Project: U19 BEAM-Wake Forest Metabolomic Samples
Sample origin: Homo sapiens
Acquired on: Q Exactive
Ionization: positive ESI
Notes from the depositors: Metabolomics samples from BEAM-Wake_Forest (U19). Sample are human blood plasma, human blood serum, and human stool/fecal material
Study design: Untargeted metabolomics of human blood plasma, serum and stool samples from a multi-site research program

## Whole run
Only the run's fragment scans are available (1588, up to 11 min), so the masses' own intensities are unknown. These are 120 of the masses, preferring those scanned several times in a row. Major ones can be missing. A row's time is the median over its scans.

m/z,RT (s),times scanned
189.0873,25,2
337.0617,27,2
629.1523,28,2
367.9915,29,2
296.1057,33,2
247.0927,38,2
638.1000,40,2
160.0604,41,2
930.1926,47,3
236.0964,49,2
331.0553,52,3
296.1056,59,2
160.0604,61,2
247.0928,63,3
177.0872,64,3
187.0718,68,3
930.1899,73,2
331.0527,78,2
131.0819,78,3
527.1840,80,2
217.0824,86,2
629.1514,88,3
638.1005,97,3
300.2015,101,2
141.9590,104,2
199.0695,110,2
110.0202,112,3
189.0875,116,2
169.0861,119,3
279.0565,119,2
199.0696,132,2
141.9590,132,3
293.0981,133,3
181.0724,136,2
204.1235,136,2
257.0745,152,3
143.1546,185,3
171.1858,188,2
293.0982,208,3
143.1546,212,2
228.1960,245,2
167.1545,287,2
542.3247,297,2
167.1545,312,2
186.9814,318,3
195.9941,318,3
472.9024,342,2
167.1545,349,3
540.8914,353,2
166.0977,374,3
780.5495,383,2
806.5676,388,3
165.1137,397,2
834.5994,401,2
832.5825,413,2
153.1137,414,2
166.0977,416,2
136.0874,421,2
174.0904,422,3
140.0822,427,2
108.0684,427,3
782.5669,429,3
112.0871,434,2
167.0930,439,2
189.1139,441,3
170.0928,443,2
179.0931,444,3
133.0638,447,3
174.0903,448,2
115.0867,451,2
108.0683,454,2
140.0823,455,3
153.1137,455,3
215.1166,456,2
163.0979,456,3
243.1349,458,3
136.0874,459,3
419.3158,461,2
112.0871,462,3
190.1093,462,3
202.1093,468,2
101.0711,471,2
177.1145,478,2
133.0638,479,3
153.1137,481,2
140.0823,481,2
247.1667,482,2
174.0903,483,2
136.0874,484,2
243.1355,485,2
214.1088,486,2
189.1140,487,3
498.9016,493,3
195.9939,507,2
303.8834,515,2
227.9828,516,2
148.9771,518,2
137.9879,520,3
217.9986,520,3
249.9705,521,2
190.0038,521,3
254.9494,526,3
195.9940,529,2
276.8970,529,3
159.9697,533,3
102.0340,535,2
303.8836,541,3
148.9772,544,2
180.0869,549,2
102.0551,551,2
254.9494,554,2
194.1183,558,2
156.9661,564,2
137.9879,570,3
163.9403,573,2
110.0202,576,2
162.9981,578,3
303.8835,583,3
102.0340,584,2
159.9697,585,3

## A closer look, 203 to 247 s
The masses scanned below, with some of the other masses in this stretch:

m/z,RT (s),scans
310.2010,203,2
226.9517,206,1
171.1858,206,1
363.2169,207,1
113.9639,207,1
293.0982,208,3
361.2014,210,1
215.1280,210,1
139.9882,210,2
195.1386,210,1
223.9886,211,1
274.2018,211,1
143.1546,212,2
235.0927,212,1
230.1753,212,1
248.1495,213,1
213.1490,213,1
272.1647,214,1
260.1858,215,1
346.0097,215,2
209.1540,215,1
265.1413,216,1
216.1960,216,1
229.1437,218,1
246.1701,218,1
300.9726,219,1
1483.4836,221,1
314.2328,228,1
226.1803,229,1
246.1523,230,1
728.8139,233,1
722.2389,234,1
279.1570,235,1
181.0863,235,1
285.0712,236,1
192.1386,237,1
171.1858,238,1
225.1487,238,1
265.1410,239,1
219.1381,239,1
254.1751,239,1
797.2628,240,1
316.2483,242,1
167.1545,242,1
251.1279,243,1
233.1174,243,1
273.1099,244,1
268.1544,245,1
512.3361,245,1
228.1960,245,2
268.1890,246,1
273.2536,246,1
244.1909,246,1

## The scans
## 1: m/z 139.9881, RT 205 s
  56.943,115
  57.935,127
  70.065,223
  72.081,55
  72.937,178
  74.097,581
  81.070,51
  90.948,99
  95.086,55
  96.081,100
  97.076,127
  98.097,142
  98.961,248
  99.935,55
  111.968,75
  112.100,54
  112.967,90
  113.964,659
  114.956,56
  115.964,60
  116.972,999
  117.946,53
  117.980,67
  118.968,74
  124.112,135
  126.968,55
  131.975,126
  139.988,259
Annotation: Reads as inorganic or metal-containing ion.

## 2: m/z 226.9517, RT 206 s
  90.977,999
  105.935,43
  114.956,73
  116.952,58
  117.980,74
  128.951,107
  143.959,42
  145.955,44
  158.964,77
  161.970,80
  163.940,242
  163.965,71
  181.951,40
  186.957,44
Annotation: Reads as salt cluster ion.

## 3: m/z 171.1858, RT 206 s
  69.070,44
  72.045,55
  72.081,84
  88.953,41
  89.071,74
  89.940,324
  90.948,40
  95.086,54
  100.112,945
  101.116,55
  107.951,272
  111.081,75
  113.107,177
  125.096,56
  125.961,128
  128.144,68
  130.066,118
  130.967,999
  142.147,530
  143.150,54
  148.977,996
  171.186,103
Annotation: Composition C10H23N2+; not identified further. A better scan would help confirm this. Much of the strong signal is not assigned to this ion.

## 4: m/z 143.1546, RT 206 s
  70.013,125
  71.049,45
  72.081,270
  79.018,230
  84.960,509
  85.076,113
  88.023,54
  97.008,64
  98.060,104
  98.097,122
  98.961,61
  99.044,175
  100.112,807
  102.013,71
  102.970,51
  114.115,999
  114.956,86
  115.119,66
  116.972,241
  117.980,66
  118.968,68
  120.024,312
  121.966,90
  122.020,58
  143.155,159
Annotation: Ion C8H19N2+, likely [M+H]+ of C8H18N2; structure open.
Peaks: 72.081 C4H10N+ | 85.076 C4H9N2+ | 98.097 C6H12N+ | 100.112 C6H14N+ | 143.155 C8H19N2+ (precursor)

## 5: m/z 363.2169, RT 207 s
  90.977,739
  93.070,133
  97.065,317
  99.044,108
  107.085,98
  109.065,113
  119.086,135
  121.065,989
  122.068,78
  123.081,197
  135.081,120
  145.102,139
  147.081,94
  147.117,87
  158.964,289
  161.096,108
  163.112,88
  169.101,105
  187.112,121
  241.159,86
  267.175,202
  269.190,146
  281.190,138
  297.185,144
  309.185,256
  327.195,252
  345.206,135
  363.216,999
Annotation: Tentatively Hydrocortisone, CC12CCC(=O)C=C1CCC1C2C(O)CC2(C)C1CCC2(O)C(=O)CO (C21H30O5, [M+H]+).
Peaks: 93.070 C7H9+ | 97.065 C6H9O+ | 99.044 C5H7O2+ | 107.085 C8H11+ | 109.065 C7H9O+ | 119.086 C9H11+ | 121.065 C8H9O+ | 123.081 C8H11O+ | 135.081 C9H11O+ | 145.102 C11H13+ | 147.081 C10H11O+ | 147.117 C11H15+ | 161.096 C11H13O+ | 163.112 C11H15O+ | 169.101 C13H13+ | 187.112 C13H15O+ | 241.159 C17H21O+ | 267.175 C19H23O+ | 269.190 C19H25O+ | 281.190 C20H25O+ | 297.185 C20H25O2+ | 309.185 C21H25O2+ | 327.195 C21H27O3+ | 345.206 C21H29O4+ | 363.216 C21H31O5+ (precursor)
Ranked candidates for C21H30O5 [M+H]+: Hydrocortisone, CC12CCC(=O)C=C1CCC1C2C(O)CC2(C)C1CCC2(O)C(=O)CO (61%) | CC12CCC(=O)C=C1CCC1(O)C2CCC2(C)C1CCC2(O)C(=O)CO (5%) | 18-hydroxycorticosterone, CC12CCC(=O)C=C1CCC1C2C(O)CC2(CO)C(C(=O)CO)CCC12 (5%) | CC12CCC(=O)C=C1CCC1C2C(O)CC2(C)C1CCC21OC1(O)CO (3%) | CC12CCC(=O)C=C1CCC1C3CCC(O)(C(=O)CO)C3(C)CCC12O (3%) | none of these (23%)

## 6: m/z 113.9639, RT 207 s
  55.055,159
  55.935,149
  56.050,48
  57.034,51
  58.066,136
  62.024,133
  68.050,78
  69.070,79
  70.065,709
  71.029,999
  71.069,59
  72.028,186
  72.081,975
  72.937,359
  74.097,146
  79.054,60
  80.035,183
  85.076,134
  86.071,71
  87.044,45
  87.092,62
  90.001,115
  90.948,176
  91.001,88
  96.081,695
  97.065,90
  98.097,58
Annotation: Reads as iron adduct ion (FeC2H4NO+). A better scan would help confirm this.

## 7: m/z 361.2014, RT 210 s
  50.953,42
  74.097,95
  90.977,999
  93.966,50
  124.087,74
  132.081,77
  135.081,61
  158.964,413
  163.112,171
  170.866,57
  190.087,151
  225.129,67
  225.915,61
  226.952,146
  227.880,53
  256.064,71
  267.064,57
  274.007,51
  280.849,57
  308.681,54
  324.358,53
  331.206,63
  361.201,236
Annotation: Composition C21H29O5+; not identified further. A better scan would help confirm this. Much of the strong signal is not assigned to this ion.

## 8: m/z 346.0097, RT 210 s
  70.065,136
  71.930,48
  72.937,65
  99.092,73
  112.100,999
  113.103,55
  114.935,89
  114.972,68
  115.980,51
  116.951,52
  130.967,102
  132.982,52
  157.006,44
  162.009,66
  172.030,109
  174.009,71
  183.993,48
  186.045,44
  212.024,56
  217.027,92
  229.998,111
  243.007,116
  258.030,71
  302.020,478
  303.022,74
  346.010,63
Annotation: Losses from the precursor: CO2 to 302.020. Small ions: 99.092 C5H11N2+, 70.065 C4H8N+.

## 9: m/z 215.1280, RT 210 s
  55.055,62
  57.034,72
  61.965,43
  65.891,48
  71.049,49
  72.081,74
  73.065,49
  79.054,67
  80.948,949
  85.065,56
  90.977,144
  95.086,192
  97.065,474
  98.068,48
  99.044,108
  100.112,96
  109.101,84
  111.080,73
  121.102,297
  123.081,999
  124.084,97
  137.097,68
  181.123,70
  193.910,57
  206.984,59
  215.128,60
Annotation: Ion C11H19O4+, likely [M+H]+ of C11H18O4; structure open.
Peaks: 55.055 C4H7+ | 57.034 C3H5O+ | 71.049 C4H7O+ | 73.065 C4H9O+ | 79.054 C6H7+ | 85.065 C5H9O+ | 95.086 C7H11+ | 97.065 C6H9O+ | 99.044 C5H7O2+ | 109.101 C8H13+ | 111.080 C7H11O+ | 121.102 C9H13+ | 123.081 C8H11O+ | 137.097 C9H13O+ | 215.128 C11H19O4+ (precursor)
Ranked candidates for C11H18O4 [M+H]+: COC1OC2(C)CC3CCCCC31OO2 (13%) | none of these (87%)

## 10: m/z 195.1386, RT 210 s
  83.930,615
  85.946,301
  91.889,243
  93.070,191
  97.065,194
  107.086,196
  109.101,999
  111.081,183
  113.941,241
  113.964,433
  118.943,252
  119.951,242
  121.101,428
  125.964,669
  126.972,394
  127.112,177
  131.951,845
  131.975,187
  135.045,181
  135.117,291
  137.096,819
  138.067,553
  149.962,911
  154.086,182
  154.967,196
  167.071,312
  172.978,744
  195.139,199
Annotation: Tentative composition C12H19O2+. Much of the strong signal is not assigned to this ion.

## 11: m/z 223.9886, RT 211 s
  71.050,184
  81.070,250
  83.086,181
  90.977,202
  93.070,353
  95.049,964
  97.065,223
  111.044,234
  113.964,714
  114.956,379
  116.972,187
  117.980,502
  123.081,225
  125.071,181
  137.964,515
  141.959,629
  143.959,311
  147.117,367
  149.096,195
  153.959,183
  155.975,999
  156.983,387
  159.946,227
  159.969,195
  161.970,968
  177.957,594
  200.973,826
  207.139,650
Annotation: Reads as inorganic or metal-containing ion. A better scan would help confirm this.

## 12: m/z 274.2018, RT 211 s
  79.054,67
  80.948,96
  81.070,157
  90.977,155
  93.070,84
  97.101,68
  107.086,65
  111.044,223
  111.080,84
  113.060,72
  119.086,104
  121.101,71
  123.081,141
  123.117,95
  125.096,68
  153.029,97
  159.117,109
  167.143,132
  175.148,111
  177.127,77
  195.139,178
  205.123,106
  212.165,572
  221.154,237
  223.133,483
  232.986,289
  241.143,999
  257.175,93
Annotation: Tentative composition C14H28NO4+. Much of the strong signal is not assigned to this ion.

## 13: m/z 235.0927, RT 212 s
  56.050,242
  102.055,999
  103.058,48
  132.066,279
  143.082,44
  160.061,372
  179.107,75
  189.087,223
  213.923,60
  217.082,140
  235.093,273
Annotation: Likely Ethylenediaminetriacetic acid, O=C(O)CNCCN(CC(=O)O)CC(=O)O (C8H14N2O6, [M+H]+). Likely class: Carboxylic acids and derivatives.
Peaks: 56.050 C3H6N+ | 102.055 C4H8NO2+ | 132.066 C5H10NO3+ | 143.082 C6H11N2O2+ | 160.061 C6H10NO4+ | 189.087 C7H13N2O4+ | 217.082 C8H13N2O5+ | 235.093 C8H15N2O6+ (precursor)
Ranked candidates for C8H14N2O6 [M+H]+: Ethylenediaminetriacetic acid, O=C(O)CNCCN(CC(=O)O)CC(=O)O (70%) | none of these (30%)

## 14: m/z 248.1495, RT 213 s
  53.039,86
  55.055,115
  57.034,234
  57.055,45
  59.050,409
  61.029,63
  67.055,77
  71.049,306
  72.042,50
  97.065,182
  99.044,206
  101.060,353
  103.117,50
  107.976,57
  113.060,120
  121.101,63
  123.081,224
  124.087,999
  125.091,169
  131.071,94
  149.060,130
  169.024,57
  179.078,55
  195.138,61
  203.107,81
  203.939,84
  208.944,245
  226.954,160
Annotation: Tentative composition C11H22NO5+. A better scan would help confirm this.
Peaks: 53.039 C4H5+ | 55.055 C4H7+ | 57.034 C3H5O+ | 59.050 C3H7O+ | 61.029 C2H5O2+ | 67.055 C5H7+ | 71.049 C4H7O+ | 97.065 C6H9O+ | 99.044 C5H7O2+ | 101.060 C5H9O2+ | 113.060 C6H9O2+ | 121.101 C9H13+ | 123.081 C8H11O+ | 131.071 C6H11O3+ | 149.060 C9H9O2+

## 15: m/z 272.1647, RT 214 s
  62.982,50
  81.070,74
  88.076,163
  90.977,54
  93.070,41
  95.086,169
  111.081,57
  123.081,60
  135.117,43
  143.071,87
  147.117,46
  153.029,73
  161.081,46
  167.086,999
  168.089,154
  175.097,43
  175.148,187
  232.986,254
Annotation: Ion C17H22NO2+, likely [M+H]+ of C17H21NO2; structure open. Likely class: Benzene and substituted derivatives.
Peaks: 81.070 C6H9+ | 88.076 C4H10NO+ | 93.070 C7H9+ | 95.086 C7H11+ | 111.081 C7H11O+ | 123.081 C8H11O+ | 135.117 C10H15+ | 147.117 C11H15+ | 167.086 C13H11+ | 175.148 C13H19+
Ranked candidates: Diphenhydramine-N-oxide, C[N+](C)([O-])CCOC(c1ccccc1)c1ccccc1 as [M+H]+ (21%) | (4-phenylphenyl)methyl butanoate, CCCC(=O)OCc1ccc(-c2ccccc2)cc1 as [M+NH4]+ (17%) | none of these (62%)

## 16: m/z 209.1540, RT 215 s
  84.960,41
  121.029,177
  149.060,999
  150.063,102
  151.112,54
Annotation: Tentative composition C13H21O2+. Much of the strong signal is not assigned to this ion.

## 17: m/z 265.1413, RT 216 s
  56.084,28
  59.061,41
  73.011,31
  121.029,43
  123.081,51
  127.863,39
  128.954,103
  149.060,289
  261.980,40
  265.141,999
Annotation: Tentative composition C13H22NaO4+. Another ion of the same compound would help confirm this.

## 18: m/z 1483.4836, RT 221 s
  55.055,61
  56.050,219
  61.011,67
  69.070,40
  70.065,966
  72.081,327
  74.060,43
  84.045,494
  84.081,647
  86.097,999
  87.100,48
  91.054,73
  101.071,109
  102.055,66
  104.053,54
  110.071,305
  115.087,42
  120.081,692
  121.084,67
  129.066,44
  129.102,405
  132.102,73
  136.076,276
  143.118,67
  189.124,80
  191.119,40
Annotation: Small ions: 143.118 C7H15N2O+, 136.076 C8H10NO+, 132.102 C6H14NO2+, 129.102 C6H13N2O+, 120.081 C8H10N+, 110.071 C5H8N3+, 102.055 C4H8NO2+, 101.071 C4H9N2O+, 91.054 C7H7+, 86.097 C5H12N+, 84.081 C5H10N+, 84.045 C4H6NO+, 72.081 C4H10N+, 70.065 C4H8N+, 56.050 C3H6N+, 55.055 C4H7+. Possible markers: 136.076 (tyrosine immonium), 120.081 (phenylalanine immonium), 110.071 (histidine immonium).

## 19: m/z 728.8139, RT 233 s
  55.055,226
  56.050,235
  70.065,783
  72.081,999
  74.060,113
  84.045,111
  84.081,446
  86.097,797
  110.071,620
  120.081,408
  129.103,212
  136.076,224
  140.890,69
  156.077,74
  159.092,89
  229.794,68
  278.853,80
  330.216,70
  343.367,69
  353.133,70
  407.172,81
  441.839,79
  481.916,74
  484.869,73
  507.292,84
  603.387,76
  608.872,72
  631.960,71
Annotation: Small ions: 159.092 C10H11N2+, 156.077 C6H10N3O2+, 136.076 C8H10NO+, 129.103 C6H13N2O+, 120.081 C8H10N+, 110.071 C5H8N3+, 86.097 C5H12N+, 84.081 C5H10N+, 84.045 C4H6NO+, 74.060 C3H8NO+, 72.081 C4H10N+, 70.065 C4H8N+, 56.050 C3H6N+, 55.055 C4H7+. Possible markers: 136.076 (tyrosine immonium), 120.081 (phenylalanine immonium), 110.071 (histidine immonium).

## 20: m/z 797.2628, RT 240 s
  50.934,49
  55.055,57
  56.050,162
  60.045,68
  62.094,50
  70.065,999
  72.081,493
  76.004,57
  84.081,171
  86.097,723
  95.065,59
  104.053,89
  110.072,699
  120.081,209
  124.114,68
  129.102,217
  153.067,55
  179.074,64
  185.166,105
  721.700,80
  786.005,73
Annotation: Small ions: 129.102 C6H13N2O+, 120.081 C8H10N+, 110.072 C5H8N3+, 86.097 C5H12N+, 84.081 C5H10N+, 72.081 C4H10N+, 70.065 C4H8N+, 60.045 C2H6NO+, 56.050 C3H6N+, 55.055 C4H7+. Possible markers: 120.081 (phenylalanine immonium), 110.072 (histidine immonium), 86.097 (leucine or isoleucine immonium).

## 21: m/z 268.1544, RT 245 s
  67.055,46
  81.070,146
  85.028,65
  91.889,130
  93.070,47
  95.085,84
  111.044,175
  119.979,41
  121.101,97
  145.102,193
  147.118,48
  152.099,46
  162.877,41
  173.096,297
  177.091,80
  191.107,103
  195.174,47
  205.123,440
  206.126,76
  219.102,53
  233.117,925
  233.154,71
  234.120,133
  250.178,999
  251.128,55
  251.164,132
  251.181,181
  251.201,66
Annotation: Ion C14H22NO4+, likely [M+NH4]+ of C14H18O4; structure open.
Peaks: 67.055 C5H7+ | 81.070 C6H9+ | 85.028 C4H5O2+ | 93.070 C7H9+ | 95.085 C7H11+ | 111.044 C6H7O2+ | 121.101 C9H13+ | 145.102 C11H13+ | 147.118 C11H15+ | 173.096 C12H13O+ | 177.091 C11H13O2+ | 191.107 C12H15O2+ | 205.123 C13H17O2+ | 219.102 C13H15O3+ | 233.117 C14H17O3+ | 251.128 C14H19O4+

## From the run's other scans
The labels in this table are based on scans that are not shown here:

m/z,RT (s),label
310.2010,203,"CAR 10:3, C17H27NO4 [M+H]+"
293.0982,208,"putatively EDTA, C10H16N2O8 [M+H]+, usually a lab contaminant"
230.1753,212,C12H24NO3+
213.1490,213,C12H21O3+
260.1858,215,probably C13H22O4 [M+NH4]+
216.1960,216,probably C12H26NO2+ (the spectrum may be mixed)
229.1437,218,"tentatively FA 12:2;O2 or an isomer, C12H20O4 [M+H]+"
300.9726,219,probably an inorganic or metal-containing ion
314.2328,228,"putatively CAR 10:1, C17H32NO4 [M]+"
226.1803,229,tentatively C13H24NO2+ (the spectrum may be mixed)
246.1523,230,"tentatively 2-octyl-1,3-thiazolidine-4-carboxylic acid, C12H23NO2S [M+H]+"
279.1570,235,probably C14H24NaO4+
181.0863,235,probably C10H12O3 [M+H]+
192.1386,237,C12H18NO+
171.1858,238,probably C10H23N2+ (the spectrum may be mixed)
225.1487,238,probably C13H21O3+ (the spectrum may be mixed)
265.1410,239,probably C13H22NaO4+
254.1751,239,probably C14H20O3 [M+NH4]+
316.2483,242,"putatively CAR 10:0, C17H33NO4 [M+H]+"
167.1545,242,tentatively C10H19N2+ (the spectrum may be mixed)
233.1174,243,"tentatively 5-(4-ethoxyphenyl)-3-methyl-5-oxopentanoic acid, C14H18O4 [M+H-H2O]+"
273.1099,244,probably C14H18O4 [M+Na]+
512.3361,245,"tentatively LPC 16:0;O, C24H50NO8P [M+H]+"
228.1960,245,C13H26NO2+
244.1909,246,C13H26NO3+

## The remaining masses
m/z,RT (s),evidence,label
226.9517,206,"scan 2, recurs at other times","probably a salt cluster ion (perhaps background, or a peak's tail)"
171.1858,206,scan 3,probably C10H23N2+ (the spectrum may be mixed)
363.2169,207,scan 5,"tentatively Hydrocortisone, C21H30O5 [M+H]+"
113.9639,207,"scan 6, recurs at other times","probably an iron adduct ion (perhaps background, or a peak's tail)"
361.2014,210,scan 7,probably C21H29O5+ (the spectrum may be mixed)
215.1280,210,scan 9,probably C11H18O4 [M+H]+
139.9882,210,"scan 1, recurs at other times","probably an inorganic or metal-containing ion (perhaps background, or a peak's tail)"
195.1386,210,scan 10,tentatively C12H19O2+ (the spectrum may be mixed)
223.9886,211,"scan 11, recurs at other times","probably an inorganic or metal-containing ion (perhaps background, or a peak's tail)"
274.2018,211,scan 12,tentatively C14H28NO4+ (the spectrum may be mixed)
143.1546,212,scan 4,probably C8H18N2 [M+H]+
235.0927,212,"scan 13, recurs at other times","likely Ethylenediaminetriacetic acid, C8H14N2O6 [M+H]+ (perhaps background, or a peak's tail)"
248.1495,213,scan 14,tentatively C11H22NO5+
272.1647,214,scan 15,probably C17H21NO2 [M+H]+
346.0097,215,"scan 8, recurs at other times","unknown (perhaps background, or a peak's tail)"
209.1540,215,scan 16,tentatively C13H21O2+ (the spectrum may be mixed)
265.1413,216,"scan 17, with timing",probably [M+Na]+ of the molecule that gives 260.1858 (C13H22O4)
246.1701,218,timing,probably [M+NH4]+ of the molecule that gives 229.1437 (tentatively FA 12:2;O2 or an isomer)
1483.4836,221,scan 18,unknown
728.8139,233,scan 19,unknown
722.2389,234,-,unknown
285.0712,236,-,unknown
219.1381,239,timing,probably [M+H-H2O]+ of the molecule that gives 254.1751 (C14H20O3)
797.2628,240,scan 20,unknown
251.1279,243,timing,probably [M+H]+ of the molecule that gives 233.1174 (C14H18O4)
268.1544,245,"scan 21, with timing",probably [M+NH4]+ of the molecule that gives 233.1174 (C14H18O4)
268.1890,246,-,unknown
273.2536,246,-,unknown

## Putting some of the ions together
- At 215 s, 2 masses probably come from one molecule, C13H22O4: 260.1858 [M+NH4]+ and 265.1413 [M+Na]+.
- At 218 s, 2 masses probably come from one molecule, tentatively FA 12:2;O2 or an isomer (C12H20O4): 229.1437 [M+H]+ and 246.1701 [M+NH4]+.
- At 239 s, 2 masses probably come from one molecule, C14H20O3: 254.1751 [M+NH4]+ and 219.1381 [M+H-H2O]+.
- At 243 s, 3 masses probably come from one molecule, tentatively 5-(4-ethoxyphenyl)-3-methyl-5-oxopentanoic acid (C14H18O4): 233.1174 [M+H-H2O]+, 251.1279 [M+H]+ and 268.1544 [M+NH4]+.